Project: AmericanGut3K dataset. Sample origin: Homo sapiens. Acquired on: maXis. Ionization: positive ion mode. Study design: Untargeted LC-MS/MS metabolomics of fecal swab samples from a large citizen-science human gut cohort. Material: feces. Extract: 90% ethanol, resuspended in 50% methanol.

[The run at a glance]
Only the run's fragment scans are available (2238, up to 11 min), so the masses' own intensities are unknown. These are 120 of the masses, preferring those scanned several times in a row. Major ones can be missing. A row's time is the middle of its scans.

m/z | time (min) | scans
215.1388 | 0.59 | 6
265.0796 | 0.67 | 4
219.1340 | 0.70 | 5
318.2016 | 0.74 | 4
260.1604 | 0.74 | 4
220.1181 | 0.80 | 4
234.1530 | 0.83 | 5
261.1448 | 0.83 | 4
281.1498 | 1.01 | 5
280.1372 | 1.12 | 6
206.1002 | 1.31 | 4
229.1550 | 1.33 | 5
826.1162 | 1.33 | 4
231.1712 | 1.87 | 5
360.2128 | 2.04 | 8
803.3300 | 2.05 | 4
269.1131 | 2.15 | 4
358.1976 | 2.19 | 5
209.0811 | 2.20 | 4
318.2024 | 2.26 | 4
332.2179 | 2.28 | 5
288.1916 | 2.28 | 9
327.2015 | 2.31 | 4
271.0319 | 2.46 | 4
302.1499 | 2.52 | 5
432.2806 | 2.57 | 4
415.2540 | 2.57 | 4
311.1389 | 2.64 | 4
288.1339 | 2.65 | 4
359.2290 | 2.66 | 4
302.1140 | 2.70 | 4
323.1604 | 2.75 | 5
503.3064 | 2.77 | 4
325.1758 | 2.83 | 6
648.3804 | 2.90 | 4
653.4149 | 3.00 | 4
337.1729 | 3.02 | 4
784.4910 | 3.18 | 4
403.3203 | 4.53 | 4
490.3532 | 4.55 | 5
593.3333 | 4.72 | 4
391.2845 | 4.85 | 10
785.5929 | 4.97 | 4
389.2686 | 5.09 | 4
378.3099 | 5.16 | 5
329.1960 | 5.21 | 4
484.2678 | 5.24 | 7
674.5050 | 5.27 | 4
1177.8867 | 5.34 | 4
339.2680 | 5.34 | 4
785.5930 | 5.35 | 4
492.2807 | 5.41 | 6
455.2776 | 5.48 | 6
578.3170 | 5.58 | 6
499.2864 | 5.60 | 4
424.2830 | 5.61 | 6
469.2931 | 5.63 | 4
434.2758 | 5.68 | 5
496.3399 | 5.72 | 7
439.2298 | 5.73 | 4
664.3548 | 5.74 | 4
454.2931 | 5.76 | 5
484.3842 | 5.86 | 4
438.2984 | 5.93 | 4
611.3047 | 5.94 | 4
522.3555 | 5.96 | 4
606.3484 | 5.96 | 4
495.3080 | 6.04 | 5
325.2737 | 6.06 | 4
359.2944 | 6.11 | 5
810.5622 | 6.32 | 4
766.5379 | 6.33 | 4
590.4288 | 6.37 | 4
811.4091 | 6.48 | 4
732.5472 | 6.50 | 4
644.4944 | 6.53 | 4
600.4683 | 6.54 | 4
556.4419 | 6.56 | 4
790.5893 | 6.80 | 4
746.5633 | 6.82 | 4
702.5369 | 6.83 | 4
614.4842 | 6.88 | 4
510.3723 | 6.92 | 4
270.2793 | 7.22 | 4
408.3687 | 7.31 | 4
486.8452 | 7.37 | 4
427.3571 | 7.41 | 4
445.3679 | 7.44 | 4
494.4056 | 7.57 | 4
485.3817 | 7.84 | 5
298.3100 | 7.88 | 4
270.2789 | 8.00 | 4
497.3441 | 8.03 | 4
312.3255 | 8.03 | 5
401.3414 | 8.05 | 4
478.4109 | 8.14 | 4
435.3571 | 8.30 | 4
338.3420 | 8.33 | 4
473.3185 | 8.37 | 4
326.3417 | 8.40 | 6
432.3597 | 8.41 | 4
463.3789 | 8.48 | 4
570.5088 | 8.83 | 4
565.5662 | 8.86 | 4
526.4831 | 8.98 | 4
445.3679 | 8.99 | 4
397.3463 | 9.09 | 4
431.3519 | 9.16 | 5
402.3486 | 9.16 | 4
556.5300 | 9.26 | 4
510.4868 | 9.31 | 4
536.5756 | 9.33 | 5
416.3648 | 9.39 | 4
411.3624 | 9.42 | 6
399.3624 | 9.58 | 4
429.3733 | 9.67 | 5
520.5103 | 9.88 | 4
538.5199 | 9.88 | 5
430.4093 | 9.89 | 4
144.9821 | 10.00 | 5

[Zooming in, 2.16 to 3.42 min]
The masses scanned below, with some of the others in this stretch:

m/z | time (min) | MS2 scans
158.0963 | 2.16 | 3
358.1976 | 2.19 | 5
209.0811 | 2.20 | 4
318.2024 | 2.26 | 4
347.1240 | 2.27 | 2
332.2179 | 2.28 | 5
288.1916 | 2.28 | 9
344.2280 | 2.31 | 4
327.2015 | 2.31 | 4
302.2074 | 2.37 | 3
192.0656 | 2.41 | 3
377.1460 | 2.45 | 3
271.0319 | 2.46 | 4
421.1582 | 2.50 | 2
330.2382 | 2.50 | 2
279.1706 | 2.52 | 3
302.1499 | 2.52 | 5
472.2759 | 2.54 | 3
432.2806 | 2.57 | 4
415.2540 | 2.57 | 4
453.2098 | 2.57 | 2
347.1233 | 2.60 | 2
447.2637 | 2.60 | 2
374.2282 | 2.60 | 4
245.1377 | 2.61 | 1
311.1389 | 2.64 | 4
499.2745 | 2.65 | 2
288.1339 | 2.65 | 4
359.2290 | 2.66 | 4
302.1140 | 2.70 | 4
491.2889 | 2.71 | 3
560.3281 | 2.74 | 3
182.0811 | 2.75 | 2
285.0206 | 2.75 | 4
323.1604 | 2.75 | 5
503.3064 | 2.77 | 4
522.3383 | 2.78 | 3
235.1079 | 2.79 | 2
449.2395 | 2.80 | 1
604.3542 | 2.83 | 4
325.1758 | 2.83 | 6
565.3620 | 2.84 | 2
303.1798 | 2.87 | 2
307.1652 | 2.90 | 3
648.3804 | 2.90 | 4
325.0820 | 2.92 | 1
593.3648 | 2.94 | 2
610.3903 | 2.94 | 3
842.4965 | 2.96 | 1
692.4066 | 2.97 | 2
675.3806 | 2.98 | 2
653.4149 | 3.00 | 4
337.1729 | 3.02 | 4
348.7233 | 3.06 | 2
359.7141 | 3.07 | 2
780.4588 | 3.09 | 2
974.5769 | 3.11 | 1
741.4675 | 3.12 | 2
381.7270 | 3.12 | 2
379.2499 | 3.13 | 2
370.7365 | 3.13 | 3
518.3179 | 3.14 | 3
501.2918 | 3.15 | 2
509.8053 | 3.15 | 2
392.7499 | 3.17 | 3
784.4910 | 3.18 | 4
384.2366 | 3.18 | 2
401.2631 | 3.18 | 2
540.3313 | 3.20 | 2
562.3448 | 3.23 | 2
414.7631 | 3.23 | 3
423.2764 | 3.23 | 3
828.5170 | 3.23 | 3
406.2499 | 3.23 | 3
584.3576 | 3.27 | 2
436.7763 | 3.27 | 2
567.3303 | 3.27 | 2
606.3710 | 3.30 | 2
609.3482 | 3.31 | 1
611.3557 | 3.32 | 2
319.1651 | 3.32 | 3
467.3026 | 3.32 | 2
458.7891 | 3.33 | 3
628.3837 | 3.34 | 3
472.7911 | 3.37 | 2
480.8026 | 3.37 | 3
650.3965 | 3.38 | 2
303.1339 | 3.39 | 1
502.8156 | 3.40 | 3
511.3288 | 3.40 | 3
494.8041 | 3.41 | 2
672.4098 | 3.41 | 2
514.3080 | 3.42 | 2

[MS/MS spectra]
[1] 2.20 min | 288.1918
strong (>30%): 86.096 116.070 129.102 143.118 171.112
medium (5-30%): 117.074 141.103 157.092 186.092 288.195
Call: C13H26N3O4+; most likely C13H25N3O4 as [M+H]+. No structure assigned.
Ranked candidates for C13H25N3O4 [M+H]+:
  Gly-Ile-Val, CCC(C)C(NC(=O)CN)C(=O)NC(C(=O)O)C(C)C 0.17
  Gly-Leu-Val, CC(C)CC(NC(=O)CN)C(=O)NC(C(=O)O)C(C)C 0.11
  Ile-Gly-Val, CCC(C)C(N)C(=O)NCC(=O)NC(C(=O)O)C(C)C 0.09
  Gly-Val-Ile, CCC(C)C(NC(=O)C(NC(=O)CN)C(C)C)C(=O)O 0.04
  none of these 0.59
Peak assignments:
  86.096: C5H12N+
  116.070: C5H10NO2+
  129.102: C6H13N2O+
  141.103: C7H13N2O+
  143.118: C7H15N2O+
  171.112: C8H15N2O2+
  288.195: C13H26N3O4+ (precursor)

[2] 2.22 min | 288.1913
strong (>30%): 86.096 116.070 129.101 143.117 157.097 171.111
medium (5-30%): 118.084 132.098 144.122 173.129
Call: Ion formula probably C13H26N3O4+. A better scan would help confirm this.

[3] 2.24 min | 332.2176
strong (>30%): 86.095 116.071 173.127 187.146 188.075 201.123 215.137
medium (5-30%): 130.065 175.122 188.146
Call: Ion formula C15H30N3O5+; adduct and structure open. A better scan would help confirm this.

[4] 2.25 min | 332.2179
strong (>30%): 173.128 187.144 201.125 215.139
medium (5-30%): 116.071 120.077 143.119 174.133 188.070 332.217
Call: Ion formula probably C15H30N3O5+.
Ranked candidates for C15H29N3O5 [M+H]+:
  Thr-Val-Leu, CC(C)CC(NC(=O)C(NC(=O)C(N)C(C)O)C(C)C)C(=O)O 0.06
  Ser-Leu-Leu, CC(C)CC(NC(=O)C(CC(C)C)NC(=O)C(N)CO)C(=O)O 0.04
  none of these 0.90
Peak assignments:
  116.071: C5H10NO2+
  120.077: C3H10N3O2+
  173.128: C8H17N2O2+
  187.144: C9H19N2O2+
  201.125: C12H15N3+•
  215.139: C10H19N2O3+
  332.217: C15H30N3O5+ (precursor)

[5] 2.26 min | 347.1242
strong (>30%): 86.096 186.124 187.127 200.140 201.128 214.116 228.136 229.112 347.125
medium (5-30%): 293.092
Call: Ion formula probably C17H19N2O6+. A better scan would help confirm this.

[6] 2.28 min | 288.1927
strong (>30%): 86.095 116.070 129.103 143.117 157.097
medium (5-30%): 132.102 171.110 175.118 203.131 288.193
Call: C13H26N3O4+; most likely C13H25N3O4 as [M+H]+. No structure assigned. A better scan would help confirm this.
Ranked candidates for C13H25N3O4 [M+H]+:
  Gly-Val-Leu, CC(C)CC(NC(=O)C(NC(=O)CN)C(C)C)C(=O)O 0.14
  Gly-Leu-Val, CC(C)CC(NC(=O)CN)C(=O)NC(C(=O)O)C(C)C 0.10
  Gly-Val-Ile, CCC(C)C(NC(=O)C(NC(=O)CN)C(C)C)C(=O)O 0.08
  Gly-Ile-Val, CCC(C)C(NC(=O)CN)C(=O)NC(C(=O)O)C(C)C 0.06
  none of these 0.62
Peak assignments:
  116.070: C5H10NO2+
  129.103: C6H13N2O+
  132.102: C6H14NO2+
  157.097: C7H13N2O2+
  288.193: C13H26N3O4+ (precursor)

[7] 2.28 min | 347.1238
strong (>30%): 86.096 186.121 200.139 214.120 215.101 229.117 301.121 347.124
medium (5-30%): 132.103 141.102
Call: Ion formula probably C17H19N2O6+.

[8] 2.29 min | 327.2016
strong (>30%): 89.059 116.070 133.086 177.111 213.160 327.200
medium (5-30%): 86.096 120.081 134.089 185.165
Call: Low-mass fragments fit 120.081 C8H10N+, 116.070 C5H10NO2+, 89.059 C4H9O2+, 86.096 C5H12N+.

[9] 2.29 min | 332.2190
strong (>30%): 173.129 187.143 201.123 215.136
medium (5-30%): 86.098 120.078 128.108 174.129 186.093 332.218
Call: C15H30N3O5+; most likely C15H29N3O5 as [M+H]+. No structure assigned. A better scan would help confirm this.
Ranked candidates for C15H29N3O5 [M+H]+:
  Ser-Ile-Ile, CCC(C)C(NC(=O)C(NC(=O)C(N)CO)C(C)CC)C(=O)O 0.18
  Ser-Ile-Leu, CCC(C)C(NC(=O)C(N)CO)C(=O)NC(CC(C)C)C(=O)O 0.09
  Ser-Leu-Leu, CC(C)CC(NC(=O)C(CC(C)C)NC(=O)C(N)CO)C(=O)O 0.05
  Ser-Leu-Ile, CCC(C)C(NC(=O)C(CC(C)C)NC(=O)C(N)CO)C(=O)O 0.05
  none of these 0.63
Peak assignments:
  128.108: C7H14NO+
  173.129: C8H17N2O2+
  187.143: C9H19N2O2+
  201.123: C9H17N2O3+
  332.218: C15H30N3O5+ (precursor)

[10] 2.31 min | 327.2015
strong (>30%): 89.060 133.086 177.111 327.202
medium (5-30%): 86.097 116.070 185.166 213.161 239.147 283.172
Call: Low-mass fragments fit 116.070 C5H10NO2+, 89.060 C4H9O2+.

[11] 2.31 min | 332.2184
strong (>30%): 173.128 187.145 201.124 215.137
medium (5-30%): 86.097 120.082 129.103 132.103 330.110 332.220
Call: Ion formula probably C15H30N3O5+.
Ranked candidates for C15H29N3O5 [M+H]+:
  Ser-Leu-Leu, CC(C)CC(NC(=O)C(CC(C)C)NC(=O)C(N)CO)C(=O)O 0.20
  Ser-Ile-Ile, CCC(C)C(NC(=O)C(NC(=O)C(N)CO)C(C)CC)C(=O)O 0.10
  Ser-Leu-Ile, CCC(C)C(NC(=O)C(CC(C)C)NC(=O)C(N)CO)C(=O)O 0.09
  Ser-Ile-Leu, CCC(C)C(NC(=O)C(N)CO)C(=O)NC(CC(C)C)C(=O)O 0.07
  Thr-Val-Leu, CC(C)CC(NC(=O)C(NC(=O)C(N)C(C)O)C(C)C)C(=O)O 0.06
  none of these 0.48
Peak assignments:
  129.103: C6H13N2O+
  173.128: C8H17N2O2+
  187.145: C9H19N2O2+
  201.124: C9H17N2O3+
  332.220: C15H30N3O5+ (precursor)

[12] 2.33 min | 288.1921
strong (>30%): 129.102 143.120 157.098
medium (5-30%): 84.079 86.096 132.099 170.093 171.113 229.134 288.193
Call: C13H26N3O4+; most likely C13H25N3O4 as [M+H]+. No structure assigned. A better scan would help confirm this.
Ranked candidates for C13H25N3O4 [M+H]+:
  Gly-Ile-Val, CCC(C)C(NC(=O)CN)C(=O)NC(C(=O)O)C(C)C 0.16
  Gly-Leu-Val, CC(C)CC(NC(=O)CN)C(=O)NC(C(=O)O)C(C)C 0.08
  Gly-Val-Ile, CCC(C)C(NC(=O)C(NC(=O)CN)C(C)C)C(=O)O 0.03
  none of these 0.73
Peak assignments:
  86.096: C5H12N+
  129.102: C6H13N2O+
  157.098: C7H13N2O2+
  170.093: C7H12N3O2+
  171.113: C8H15N2O2+
  288.193: C13H26N3O4+ (precursor)

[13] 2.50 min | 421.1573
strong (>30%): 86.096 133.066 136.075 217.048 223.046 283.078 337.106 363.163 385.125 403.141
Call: Low-mass fragments fit 136.075 C8H10NO+, 86.096 C5H12N+.

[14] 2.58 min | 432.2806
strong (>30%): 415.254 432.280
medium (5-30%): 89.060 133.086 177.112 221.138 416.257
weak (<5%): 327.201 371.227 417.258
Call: [M+NH4]+ of C18H38O10, probably Nonaethylene glycol, OCCOCCOCCOCCOCCOCCOCCOCCOCCO.
Ranked candidates for C18H38O10 [M+NH4]+:
  Nonaethylene glycol, OCCOCCOCCOCCOCCOCCOCCOCCOCCO 0.87
  none of these 0.13
Peak assignments:
  89.060: C4H9O2+ (piece *CCOCCO)
  221.138: C10H21O5+ (piece *CCOCCOCCOCCOCCO)
  415.254: C18H39O10+
  432.280: C18H42NO10+ (precursor)

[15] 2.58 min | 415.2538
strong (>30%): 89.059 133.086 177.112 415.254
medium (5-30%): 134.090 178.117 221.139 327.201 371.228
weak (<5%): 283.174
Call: Comes out with scan 14, and together they fit one molecule, C18H38O10, as [M+NH4]+ there and [M+H]+ here. Nonaethylene glycol, C18H38O10, [M+H]+, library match (level 2). SMILES OCCOCCOCCOCCOCCOCCOCCOCCOCCO.
Peak assignments:
  89.059: C4H9O2+ (piece *CCOCCO)
  221.139: C10H21O5+ (piece *CCOCCOCCOCCOCCO)
  327.201: C14H31O8+ (piece *OCCOCCOCCOCCOCCOCCOCCO)
  371.228: C16H35O9+
  415.254: C18H39O10+ (precursor)

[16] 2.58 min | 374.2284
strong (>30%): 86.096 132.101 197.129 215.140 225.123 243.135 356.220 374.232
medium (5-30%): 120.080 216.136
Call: C17H32N3O6+; most likely C17H31N3O6 as [M+H]+. No structure assigned.
Ranked candidates for C17H31N3O6 [M+H]+:
  Ile-Glu-Ile, CCC(C)C(N)C(=O)NC(CCC(=O)O)C(=O)NC(C(=O)O)C(C)CC 0.07
  Leu-Glu-Leu, CC(C)CC(N)C(=O)NC(CCC(=O)O)C(=O)NC(CC(C)C)C(=O)O 0.07
  Glu-Ile-Leu, CCC(C)C(NC(=O)C(N)CCC(=O)O)C(=O)NC(CC(C)C)C(=O)O 0.06
  Glu-Leu-Ile, CCC(C)C(NC(=O)C(CC(C)C)NC(=O)C(N)CCC(=O)O)C(=O)O 0.05
  none of these 0.75
Peak assignments:
  86.096: C5H12N+
  120.080: C8H10N+
  132.101: C6H14NO2+
  197.129: C10H17N2O2+
  215.140: C10H19N2O3+
  225.123: C11H17N2O3+
  374.232: C17H32N3O6+ (precursor)

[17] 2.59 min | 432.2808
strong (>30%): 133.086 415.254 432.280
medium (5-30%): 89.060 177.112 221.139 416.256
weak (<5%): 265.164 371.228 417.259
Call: [M+NH4]+ of C18H38O10, probably Nonaethylene glycol, OCCOCCOCCOCCOCCOCCOCCOCCOCCO.
Ranked candidates for C18H38O10 [M+NH4]+:
  Nonaethylene glycol, OCCOCCOCCOCCOCCOCCOCCOCCOCCO 0.87
  none of these 0.13
Peak assignments:
  89.060: C4H9O2+ (piece *CCOCCO)
  221.139: C10H21O5+ (piece *CCOCCOCCOCCOCCO)
  415.254: C18H39O10+
  432.280: C18H42NO10+ (precursor)

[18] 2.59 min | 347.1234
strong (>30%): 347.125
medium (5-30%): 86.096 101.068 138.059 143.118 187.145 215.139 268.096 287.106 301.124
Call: Ion formula probably C17H19N2O6+. A better scan would help confirm this.

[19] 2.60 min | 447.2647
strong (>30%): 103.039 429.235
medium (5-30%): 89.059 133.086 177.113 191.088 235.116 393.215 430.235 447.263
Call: Low-mass fragments fit 103.039 C4H7O3+, 89.059 C4H9O2+.

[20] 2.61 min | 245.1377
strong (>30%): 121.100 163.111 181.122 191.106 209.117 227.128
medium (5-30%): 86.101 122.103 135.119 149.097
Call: Ion formula C12H21O5+; adduct and structure open.
Peak assignments:
  121.100: C9H13+
  149.097: C10H13O+
  163.111: C11H15O+
  181.122: C11H17O2+
  191.106: C12H15O2+
  209.117: C12H17O3+
  227.128: C12H19O4+

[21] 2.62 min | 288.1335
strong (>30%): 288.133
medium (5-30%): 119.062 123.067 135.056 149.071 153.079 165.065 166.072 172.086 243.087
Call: Low-mass fragments fit 166.072 C6H8N5O+, 123.067 C5H7N4+.

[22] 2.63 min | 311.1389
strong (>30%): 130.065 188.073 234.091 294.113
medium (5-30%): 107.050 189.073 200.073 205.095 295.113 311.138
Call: C18H19N2O3+; most likely C18H18N2O3 as [M+H]+. No structure assigned. A better scan would help confirm this.
Peak assignments:
  107.050: C7H7O+
  130.065: C9H8N+
  234.091: C16H12NO+
  294.113: C18H16NO3+
  311.138: C18H19N2O3+ (precursor)

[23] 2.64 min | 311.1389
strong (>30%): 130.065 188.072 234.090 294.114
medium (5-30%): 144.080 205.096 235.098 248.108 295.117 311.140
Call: Ion formula C18H19N2O3+; adduct and structure open. A better scan would help confirm this.

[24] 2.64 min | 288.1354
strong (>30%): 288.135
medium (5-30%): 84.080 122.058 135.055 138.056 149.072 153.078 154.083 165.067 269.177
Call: Low-mass fragments fit 84.080 C5H10N+.

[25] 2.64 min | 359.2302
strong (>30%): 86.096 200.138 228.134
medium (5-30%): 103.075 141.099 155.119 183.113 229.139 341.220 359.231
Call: Ion formula probably C16H31N4O5+. A better scan would help confirm this.

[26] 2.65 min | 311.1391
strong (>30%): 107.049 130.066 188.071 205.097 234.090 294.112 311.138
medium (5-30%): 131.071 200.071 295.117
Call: Tentatively O=C(O)C(Cc1c[nH]c2ccccc12)NCc1ccc(O)cc1 or a related isomer (C18H18N2O3, [M+H]+).
Ranked candidates for C18H18N2O3 [M+H]+:
  O=C(O)C(Cc1c[nH]c2ccccc12)NCc1ccc(O)cc1 0.31
  none of these 0.69
Peak assignments:
  107.049: C7H7O+
  130.066: C9H8N+
  188.071: C11H10NO2+
  200.071: C12H10NO2+
  205.097: C11H13N2O2+
  234.090: C16H12NO+
  294.112: C18H16NO3+
  311.138: C18H19N2O3+ (precursor)

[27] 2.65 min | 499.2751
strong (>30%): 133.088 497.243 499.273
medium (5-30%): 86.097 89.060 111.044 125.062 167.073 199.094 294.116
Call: Low-mass fragments fit 89.060 C4H9O2+, 86.097 C5H12N+.

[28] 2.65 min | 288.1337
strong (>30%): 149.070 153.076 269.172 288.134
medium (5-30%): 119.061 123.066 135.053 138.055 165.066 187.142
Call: Low-mass fragments fit 153.076 C5H13O5+, 138.055 C7H8NO2+, 119.061 C7H7N2+.

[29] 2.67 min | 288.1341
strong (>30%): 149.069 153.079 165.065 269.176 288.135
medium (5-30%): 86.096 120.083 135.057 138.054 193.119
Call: Low-mass fragments fit 86.096 C5H12N+.

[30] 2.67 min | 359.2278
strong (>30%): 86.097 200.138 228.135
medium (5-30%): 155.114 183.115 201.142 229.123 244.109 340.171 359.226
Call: Low-mass fragments fit 86.097 C5H12N+. Ranked ion formulas (unconfirmed): C16H31N4O5+ 0.33.

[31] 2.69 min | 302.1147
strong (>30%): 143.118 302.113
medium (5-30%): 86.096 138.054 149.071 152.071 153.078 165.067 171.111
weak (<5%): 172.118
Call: Ion formula probably C15H16N3O4+. A better scan would help confirm this.

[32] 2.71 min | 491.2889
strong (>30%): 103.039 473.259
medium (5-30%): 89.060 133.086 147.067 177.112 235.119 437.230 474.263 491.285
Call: Low-mass fragments fit 103.039 C4H7O3+, 89.060 C4H9O2+.

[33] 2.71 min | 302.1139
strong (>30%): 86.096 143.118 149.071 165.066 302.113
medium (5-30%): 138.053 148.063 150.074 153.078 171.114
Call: C15H16N3O4+; most likely C15H15N3O4 as [M+H]+. No structure assigned.
Ranked candidates for C15H15N3O4 [M+H]+:
  Cc1ncc(CO)c(C=NNc2ccc(C(=O)O)cc2)c1O 0.53
  Cc1ncc(CO)c(C=NN=Cc2ccc(O)c(O)c2)c1O 0.08
  none of these 0.39
Peak assignments:
  148.063: C8H8N2O+•
  149.071: C8H9N2O+
  153.078: C8H11NO2+•
  165.066: C8H9N2O2+
  302.113: C15H16N3O4+ (precursor)

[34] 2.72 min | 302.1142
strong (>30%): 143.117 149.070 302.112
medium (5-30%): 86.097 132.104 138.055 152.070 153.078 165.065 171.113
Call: Ion formula probably C15H16N3O4+. A better scan would help confirm this.

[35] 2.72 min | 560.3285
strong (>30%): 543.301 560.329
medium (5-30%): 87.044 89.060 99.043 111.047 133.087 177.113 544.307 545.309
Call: Ion formula probably C24H50NO13+.
Ranked candidates for C24H46O13 [M+NH4]+:
  OCCOCCOCCOCCOCCOC1COC2C(OCCOCCOCCOCCO)COC12 (in silico) 0.09
  OCCOCCOCCOCCOCCOC=COC=COCCOCCOCCOCCOCCO (in silico) 0.04
  O=C(O)CCCCC(=O)OCCOCCOCCOCCOCCOCCOCCOCCOCCO 0.03
  none of these 0.84
Peak assignments:
  87.044: C4H7O2+
  89.060: C4H9O2+
  543.301: C24H47O13+

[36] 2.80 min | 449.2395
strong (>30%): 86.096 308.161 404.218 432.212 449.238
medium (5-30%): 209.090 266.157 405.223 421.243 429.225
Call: Ion formula probably C22H33N4O6+.
Peak assignments:
  86.096: C5H12N+
  308.161: C15H22N3O4+
  404.218: C21H30N3O5+
  421.243: C21H33N4O5+
  432.212: C22H30N3O6+
  449.238: C22H33N4O6+ (precursor)

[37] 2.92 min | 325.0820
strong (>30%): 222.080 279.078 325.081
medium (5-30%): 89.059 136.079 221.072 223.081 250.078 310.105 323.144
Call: Low-mass fragments fit 89.059 C4H9O2+. Ranked ion formulas (unconfirmed): C12H18N2NaO5S+ 0.09.

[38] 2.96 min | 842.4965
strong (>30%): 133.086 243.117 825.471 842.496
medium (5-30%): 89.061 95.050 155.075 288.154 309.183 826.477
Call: Ion formula probably C36H76NO20+. This ion alone may not settle the call.

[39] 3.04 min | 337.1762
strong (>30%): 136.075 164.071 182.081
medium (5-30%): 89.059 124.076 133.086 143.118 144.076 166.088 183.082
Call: C17H25N2O5+; most likely C17H24N2O5 as [M+H]+. No structure assigned. A better scan would help confirm this.
Peak assignments:
  124.076: C7H10NO+
  136.075: C8H10NO+
  143.118: C7H15N2O+
  164.071: C9H10NO2+
  182.081: C9H12NO3+

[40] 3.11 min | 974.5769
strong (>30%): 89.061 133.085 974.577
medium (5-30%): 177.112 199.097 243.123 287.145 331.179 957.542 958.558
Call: No annotation.

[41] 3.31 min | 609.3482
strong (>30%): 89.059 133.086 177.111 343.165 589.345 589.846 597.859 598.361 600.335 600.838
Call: Low-mass fragments fit 89.059 C4H9O2+.

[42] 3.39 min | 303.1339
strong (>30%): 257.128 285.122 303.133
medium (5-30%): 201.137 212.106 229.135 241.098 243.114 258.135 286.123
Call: C16H19N2O4+; most likely C16H18N2O4 as [M+H]+. No structure assigned.
Ranked candidates for C16H18N2O4 [M+H]+:
  C=CC1=C(C)C(=CC2=C(C)C(CCC(=O)O)C(=O)N2)NC1=O 0.38
  C=CC1=C(C)C(=O)NC1=CC1=C(C)C(CCC(=O)O)C(=O)N1 0.35
  none of these 0.27
Peak assignments:
  212.106: C14H14NO+
  243.114: C14H15N2O2+
  257.128: C15H17N2O2+
  285.122: C16H17N2O3+
  303.133: C16H19N2O4+ (precursor)

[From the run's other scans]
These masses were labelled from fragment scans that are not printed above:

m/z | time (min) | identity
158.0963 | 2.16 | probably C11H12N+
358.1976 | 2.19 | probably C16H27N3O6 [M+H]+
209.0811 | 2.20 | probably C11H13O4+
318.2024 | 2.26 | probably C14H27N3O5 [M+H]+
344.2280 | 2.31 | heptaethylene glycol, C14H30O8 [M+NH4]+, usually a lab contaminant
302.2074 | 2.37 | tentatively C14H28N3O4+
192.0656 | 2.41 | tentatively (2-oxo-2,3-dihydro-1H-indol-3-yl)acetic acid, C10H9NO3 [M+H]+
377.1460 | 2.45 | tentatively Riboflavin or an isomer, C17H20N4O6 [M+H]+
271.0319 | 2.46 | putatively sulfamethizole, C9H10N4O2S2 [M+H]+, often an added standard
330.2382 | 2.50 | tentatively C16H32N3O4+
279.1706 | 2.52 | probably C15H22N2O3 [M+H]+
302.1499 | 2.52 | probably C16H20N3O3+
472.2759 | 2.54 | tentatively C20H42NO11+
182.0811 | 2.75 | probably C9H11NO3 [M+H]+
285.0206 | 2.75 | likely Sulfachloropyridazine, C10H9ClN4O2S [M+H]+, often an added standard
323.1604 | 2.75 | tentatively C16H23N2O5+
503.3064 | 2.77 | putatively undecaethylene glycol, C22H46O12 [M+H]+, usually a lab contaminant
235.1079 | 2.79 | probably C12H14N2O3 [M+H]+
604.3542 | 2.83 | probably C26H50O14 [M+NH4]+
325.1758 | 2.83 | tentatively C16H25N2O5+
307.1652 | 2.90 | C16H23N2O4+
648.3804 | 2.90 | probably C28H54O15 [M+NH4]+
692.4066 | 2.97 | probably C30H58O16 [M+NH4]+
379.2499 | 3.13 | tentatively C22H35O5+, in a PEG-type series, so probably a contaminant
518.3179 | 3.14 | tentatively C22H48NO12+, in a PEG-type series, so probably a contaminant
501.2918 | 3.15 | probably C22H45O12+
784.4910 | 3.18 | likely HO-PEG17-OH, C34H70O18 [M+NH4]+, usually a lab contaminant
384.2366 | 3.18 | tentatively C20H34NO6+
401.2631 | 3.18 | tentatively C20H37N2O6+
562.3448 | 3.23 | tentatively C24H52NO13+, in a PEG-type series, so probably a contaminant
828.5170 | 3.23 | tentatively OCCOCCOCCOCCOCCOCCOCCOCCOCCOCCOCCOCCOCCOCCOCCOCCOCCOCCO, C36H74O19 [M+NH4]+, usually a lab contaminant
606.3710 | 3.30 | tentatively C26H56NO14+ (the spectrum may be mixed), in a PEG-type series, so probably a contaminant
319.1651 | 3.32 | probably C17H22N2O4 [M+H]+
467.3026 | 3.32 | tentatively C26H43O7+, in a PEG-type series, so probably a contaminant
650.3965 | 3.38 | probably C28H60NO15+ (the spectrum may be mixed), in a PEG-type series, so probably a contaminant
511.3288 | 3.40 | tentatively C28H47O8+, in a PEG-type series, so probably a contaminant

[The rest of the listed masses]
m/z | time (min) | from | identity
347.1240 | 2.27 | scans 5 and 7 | tentatively C17H19N2O6+
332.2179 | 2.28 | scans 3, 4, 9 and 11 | probably C15H29N3O5 [M+H]+
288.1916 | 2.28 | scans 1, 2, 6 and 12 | probably C13H25N3O4 [M+H]+
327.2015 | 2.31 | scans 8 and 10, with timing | probably [M+H]+ of the molecule that gives 344.2280 (heptaethylene glycol), usually a lab contaminant
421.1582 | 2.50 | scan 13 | no label
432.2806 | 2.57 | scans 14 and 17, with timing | probably [M+NH4]+ of the molecule that gives 415.2540 (putatively Nonaethylene glycol), usually a lab contaminant
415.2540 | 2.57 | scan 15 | putatively Nonaethylene glycol, C18H38O10 [M+H]+, usually a lab contaminant
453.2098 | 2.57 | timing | probably [M+K]+ of the molecule that gives 415.2540 (putatively Nonaethylene glycol), usually a lab contaminant
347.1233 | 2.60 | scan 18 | tentatively C17H19N2O6+
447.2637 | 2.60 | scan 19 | no label
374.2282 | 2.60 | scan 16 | probably C17H31N3O6 [M+H]+
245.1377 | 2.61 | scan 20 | C12H21O5+
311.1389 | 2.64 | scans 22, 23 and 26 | tentatively O=C(O)C(Cc1c[nH]c2ccccc12)NCc1ccc(O)cc1 or an isomer, C18H18N2O3 [M+H]+
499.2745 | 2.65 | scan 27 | no label
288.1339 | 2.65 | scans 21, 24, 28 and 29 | no label
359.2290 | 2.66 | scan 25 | tentatively C16H31N4O5+
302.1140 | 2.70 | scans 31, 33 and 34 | probably C15H15N3O4 [M+H]+
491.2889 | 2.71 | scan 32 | no label
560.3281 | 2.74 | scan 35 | tentatively C24H50NO13+
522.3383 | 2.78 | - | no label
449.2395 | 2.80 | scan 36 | tentatively C22H33N4O6+
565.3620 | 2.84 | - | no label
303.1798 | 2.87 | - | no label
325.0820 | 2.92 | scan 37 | no label
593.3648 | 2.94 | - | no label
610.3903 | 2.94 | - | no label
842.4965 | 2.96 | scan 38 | tentatively C36H76NO20+
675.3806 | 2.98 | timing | probably [M+H]+ of the molecule that gives 692.4066 (C30H58O16)
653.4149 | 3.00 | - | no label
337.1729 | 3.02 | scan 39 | probably C17H24N2O5 [M+H]+
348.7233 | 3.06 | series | probably an ethoxylated polymer, one of a series 44.026 Da apart in neutral mass
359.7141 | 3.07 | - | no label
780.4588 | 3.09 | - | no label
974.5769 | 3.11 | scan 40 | no label
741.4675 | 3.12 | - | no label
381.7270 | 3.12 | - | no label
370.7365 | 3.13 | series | probably an ethoxylated polymer, one of a series 44.026 Da apart in neutral mass
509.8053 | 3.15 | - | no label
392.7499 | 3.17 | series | probably an ethoxylated polymer, one of a series 44.026 Da apart in neutral mass
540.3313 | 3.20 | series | probably an ethoxylated polymer, one of a series 44.026 Da apart in neutral mass
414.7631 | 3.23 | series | probably an ethoxylated polymer, one of a series 44.026 Da apart in neutral mass
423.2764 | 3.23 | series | probably an ethoxylated polymer, one of a series 44.026 Da apart in neutral mass
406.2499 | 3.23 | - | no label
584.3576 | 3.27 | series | probably an ethoxylated polymer, one of a series 44.026 Da apart in neutral mass
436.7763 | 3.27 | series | probably an ethoxylated polymer, one of a series 44.026 Da apart in neutral mass
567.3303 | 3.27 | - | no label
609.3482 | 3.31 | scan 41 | no label
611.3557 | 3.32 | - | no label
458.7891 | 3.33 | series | probably an ethoxylated polymer, one of a series 44.026 Da apart in neutral mass
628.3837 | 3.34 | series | probably an ethoxylated polymer, one of a series 44.026 Da apart in neutral mass
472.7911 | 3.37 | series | probably an ethoxylated polymer, one of a series 44.026 Da apart in neutral mass
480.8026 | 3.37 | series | probably an ethoxylated polymer, one of a series 44.026 Da apart in neutral mass
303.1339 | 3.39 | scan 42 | probably C16H18N2O4 [M+H]+
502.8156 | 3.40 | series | probably an ethoxylated polymer, one of a series 44.026 Da apart in neutral mass
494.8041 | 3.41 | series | probably an ethoxylated polymer, one of a series 44.026 Da apart in neutral mass
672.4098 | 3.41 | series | probably an ethoxylated polymer, one of a series 44.026 Da apart in neutral mass
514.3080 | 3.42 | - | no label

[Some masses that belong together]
- At 2.31 min, 2 masses probably come from one molecule, heptaethylene glycol (C14H30O8), usually a lab contaminant: 344.2280 [M+NH4]+ and 327.2015 [M+H]+.
- At 2.57 min, 3 masses probably come from one molecule, putatively Nonaethylene glycol (C18H38O10), usually a lab contaminant: 415.2540 [M+H]+, 432.2806 [M+NH4]+ and 453.2098 [M+K]+.
- At 2.97 min, 2 masses probably come from one molecule, C30H58O16: 692.4066 [M+NH4]+ and 675.3806 [M+H]+.